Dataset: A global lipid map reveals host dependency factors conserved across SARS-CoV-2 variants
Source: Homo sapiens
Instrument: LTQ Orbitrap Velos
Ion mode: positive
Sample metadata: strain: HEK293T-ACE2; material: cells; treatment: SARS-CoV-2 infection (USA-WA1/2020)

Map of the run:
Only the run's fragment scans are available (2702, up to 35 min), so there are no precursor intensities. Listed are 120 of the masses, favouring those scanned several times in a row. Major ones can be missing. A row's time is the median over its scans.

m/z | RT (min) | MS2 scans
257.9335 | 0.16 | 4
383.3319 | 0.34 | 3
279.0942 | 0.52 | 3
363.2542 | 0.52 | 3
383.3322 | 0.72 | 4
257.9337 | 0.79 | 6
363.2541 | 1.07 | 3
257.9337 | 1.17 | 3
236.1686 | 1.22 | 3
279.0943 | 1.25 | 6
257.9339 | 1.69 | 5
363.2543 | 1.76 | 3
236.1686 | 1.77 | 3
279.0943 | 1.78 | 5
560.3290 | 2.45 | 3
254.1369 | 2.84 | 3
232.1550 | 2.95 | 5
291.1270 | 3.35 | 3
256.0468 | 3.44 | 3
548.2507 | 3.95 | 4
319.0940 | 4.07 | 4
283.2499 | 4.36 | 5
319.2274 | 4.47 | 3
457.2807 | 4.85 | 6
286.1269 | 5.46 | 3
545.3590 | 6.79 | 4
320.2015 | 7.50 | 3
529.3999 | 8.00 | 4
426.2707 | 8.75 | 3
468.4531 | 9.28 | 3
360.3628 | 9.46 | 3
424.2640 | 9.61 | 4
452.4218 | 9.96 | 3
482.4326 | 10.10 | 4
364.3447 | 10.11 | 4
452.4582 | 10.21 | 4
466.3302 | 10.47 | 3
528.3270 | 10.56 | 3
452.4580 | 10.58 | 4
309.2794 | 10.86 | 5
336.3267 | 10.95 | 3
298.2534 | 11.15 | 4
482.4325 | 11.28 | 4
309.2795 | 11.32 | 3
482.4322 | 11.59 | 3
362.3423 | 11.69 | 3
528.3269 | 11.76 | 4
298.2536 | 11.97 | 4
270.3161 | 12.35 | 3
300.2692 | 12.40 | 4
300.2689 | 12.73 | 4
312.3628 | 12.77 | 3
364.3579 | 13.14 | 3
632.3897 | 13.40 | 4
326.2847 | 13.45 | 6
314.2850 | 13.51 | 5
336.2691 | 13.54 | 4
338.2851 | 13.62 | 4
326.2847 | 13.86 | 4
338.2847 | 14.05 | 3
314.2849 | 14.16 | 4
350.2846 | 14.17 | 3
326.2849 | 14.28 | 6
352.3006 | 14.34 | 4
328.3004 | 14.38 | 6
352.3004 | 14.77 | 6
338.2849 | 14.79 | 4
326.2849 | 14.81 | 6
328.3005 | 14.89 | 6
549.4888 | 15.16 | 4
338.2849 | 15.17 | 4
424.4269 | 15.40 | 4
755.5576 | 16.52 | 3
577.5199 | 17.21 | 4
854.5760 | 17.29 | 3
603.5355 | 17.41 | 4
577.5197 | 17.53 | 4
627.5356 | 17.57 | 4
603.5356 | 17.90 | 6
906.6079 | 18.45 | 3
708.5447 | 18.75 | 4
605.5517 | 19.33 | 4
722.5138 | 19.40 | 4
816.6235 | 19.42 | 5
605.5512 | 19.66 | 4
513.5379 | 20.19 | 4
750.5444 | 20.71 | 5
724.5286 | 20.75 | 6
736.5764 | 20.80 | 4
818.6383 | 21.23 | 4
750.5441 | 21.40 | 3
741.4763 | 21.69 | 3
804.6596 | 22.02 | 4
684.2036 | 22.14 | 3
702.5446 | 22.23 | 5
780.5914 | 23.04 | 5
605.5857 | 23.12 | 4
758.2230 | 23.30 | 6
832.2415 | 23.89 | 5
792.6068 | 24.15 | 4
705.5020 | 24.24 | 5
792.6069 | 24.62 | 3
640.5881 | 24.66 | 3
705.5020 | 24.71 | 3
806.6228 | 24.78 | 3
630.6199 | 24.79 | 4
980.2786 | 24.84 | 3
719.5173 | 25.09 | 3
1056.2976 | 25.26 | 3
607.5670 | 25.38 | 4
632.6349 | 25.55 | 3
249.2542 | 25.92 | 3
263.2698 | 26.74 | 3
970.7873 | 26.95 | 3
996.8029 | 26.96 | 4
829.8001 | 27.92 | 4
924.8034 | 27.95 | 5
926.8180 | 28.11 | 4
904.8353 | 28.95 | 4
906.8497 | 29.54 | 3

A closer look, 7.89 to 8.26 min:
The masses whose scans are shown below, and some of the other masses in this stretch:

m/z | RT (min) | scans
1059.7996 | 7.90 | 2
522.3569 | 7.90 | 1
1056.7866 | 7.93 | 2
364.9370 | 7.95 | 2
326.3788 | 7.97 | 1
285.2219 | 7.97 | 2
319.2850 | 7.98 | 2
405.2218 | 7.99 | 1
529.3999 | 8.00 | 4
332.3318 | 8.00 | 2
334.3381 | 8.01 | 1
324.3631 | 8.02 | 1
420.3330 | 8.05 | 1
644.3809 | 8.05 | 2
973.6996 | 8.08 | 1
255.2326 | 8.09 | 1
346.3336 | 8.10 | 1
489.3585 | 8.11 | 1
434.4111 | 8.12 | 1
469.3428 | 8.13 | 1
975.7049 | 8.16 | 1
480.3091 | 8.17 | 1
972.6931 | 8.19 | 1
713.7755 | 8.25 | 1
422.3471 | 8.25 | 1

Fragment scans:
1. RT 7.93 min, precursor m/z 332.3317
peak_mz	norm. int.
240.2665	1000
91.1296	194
Composition C23H42N+; not identified further. This scan alone may not settle the call.

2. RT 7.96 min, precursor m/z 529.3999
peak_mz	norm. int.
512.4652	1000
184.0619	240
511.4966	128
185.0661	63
Best ion formula, uncertain: C32H53N2O4+. This scan alone may not settle the call. Some main peaks are unassigned, so the spectrum may be mixed.

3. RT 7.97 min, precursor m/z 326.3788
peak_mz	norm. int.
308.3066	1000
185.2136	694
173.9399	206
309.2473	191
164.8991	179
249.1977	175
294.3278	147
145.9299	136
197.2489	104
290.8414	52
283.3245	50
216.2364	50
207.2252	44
Best ion formula, uncertain: C22H48N+. Some main peaks are unassigned, so the spectrum may be mixed.

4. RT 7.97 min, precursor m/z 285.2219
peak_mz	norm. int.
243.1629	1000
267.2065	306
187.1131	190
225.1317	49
Composition C20H29O+; not identified further. This scan alone may not settle the call. Some main peaks are unassigned, so the spectrum may be mixed.

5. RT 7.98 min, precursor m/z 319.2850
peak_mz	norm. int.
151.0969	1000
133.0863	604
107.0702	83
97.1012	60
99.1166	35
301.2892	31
Likely formula C18H38O4 ([M+H]+, ion C18H39O4+). Confidence 0.98. Class: Organooxygen compounds.
Fragment ions:
  m/z 97.1012 C7H13+
  m/z 107.0702 C4H11O3+
  m/z 151.0969 C6H15O4+

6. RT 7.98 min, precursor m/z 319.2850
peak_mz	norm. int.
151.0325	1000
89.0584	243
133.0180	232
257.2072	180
Composition C18H39O4+; not identified further. This scan alone may not settle the call. Some main peaks are unassigned, so the spectrum may be mixed.

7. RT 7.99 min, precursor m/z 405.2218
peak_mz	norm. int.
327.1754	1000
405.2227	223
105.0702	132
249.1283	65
Best ion formula, uncertain: C30H29O+. Confidence 0.67.
Fragment ions:
  m/z 105.0702 C8H9+
  m/z 249.1283 C18H17O+
  m/z 327.1754 C24H23O+ (loss of C6H6)
  m/z 405.2227 C30H29O+ (precursor)

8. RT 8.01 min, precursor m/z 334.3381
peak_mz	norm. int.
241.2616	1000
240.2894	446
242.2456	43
Best ion formula, uncertain: C23H42N+. What was isolated is the M+2 isotope of that ion.

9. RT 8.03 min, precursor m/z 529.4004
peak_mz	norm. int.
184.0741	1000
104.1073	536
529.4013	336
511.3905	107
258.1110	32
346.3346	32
Losses from the precursor: H2O to 511.3905. Formula candidates: C32H53N2O4+, score 0.90. If right, neutral C32H52N2O4, [M+H]+. Under C32H53N2O4+: fragments: 511.3905 C32H51N2O3+, 104.1073 C5H14NO+. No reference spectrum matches.

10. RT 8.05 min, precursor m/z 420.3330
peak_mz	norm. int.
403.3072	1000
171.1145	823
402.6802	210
Best ion formula, uncertain: C22H46NO6+. This scan alone may not settle the call. Some main peaks are unassigned, so the spectrum may be mixed.

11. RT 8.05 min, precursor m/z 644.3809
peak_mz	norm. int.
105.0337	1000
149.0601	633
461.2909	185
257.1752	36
Formula candidates: C36H54NO9+, score 0.79. Under C36H54NO9+: peaks explained: 461.2909 C27H41O6+, 149.0601 C9H9O2+, 105.0337 C7H5O+. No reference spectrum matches.

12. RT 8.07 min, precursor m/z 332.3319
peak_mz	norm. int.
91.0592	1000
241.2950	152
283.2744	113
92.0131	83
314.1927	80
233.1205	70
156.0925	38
Best ion formula, uncertain: C23H42N+.

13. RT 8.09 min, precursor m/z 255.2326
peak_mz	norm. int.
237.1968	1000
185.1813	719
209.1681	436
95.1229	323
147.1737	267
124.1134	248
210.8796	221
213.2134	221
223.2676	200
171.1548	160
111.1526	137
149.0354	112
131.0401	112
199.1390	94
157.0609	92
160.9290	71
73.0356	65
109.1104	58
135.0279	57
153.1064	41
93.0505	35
Composition C16H31O2+; not identified further. This scan alone may not settle the call. Some main peaks are unassigned, so the spectrum may be mixed.

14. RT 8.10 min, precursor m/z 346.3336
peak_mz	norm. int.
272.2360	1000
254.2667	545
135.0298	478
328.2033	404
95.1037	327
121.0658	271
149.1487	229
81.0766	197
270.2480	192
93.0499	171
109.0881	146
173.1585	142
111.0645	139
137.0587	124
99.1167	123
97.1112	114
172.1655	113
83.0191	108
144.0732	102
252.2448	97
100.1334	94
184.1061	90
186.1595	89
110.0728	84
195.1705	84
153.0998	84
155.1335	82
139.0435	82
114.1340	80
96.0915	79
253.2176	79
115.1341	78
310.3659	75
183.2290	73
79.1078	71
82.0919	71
Fragments with one fitting formula: 99.1167 C7H15+. No formula scored well. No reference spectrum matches.

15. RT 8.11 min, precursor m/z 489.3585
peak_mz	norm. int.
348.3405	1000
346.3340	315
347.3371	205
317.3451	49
Composition C30H49O5+; not identified further. This scan alone may not settle the call. Confidence 0.90.
Structure candidates for C30H48O5 [M+H]+, most likely first:
  bayogenin, CC1(C)CCC2(C(=O)O)CCC3(C)C(=CCC4C5(C)CC(O)C(O)C(C)(CO)C5CCC43C)C2C1 11%
  other 89%

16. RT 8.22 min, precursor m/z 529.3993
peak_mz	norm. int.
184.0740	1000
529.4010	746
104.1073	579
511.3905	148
Losses from the precursor: H2O to 511.3905. Formula candidates: C32H53N2O4+, score 0.55. Under C32H53N2O4+: fragments: 511.3905 C32H51N2O3+, 104.1073 C5H14NO+. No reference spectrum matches.

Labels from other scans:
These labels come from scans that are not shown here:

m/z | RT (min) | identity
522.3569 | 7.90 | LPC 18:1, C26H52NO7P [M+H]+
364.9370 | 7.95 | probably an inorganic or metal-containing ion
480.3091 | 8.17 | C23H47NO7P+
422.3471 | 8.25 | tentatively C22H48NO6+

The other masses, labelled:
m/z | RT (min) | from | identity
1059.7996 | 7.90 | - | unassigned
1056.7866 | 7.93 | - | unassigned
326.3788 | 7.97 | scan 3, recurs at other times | tentatively C22H48N+ (the spectrum may be mixed) (perhaps background, or a peak's tail)
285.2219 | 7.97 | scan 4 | probably C20H29O+ (the spectrum may be mixed)
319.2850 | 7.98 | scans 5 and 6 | probably C18H38O4 [M+H]+
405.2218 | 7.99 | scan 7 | tentatively C30H29O+
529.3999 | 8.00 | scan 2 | tentatively C32H53N2O4+ (the spectrum may be mixed)
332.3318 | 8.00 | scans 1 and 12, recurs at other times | probably C23H42N+ (perhaps background, or a peak's tail)
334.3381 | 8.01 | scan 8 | perhaps an isotope peak of C23H42N+
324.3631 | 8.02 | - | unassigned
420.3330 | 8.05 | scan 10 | tentatively C22H46NO6+ (the spectrum may be mixed)
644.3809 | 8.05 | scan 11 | unassigned
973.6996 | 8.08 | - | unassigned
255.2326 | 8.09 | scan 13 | probably C16H31O2+ (the spectrum may be mixed)
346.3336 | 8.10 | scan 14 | unassigned
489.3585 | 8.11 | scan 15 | probably C30H49O5+
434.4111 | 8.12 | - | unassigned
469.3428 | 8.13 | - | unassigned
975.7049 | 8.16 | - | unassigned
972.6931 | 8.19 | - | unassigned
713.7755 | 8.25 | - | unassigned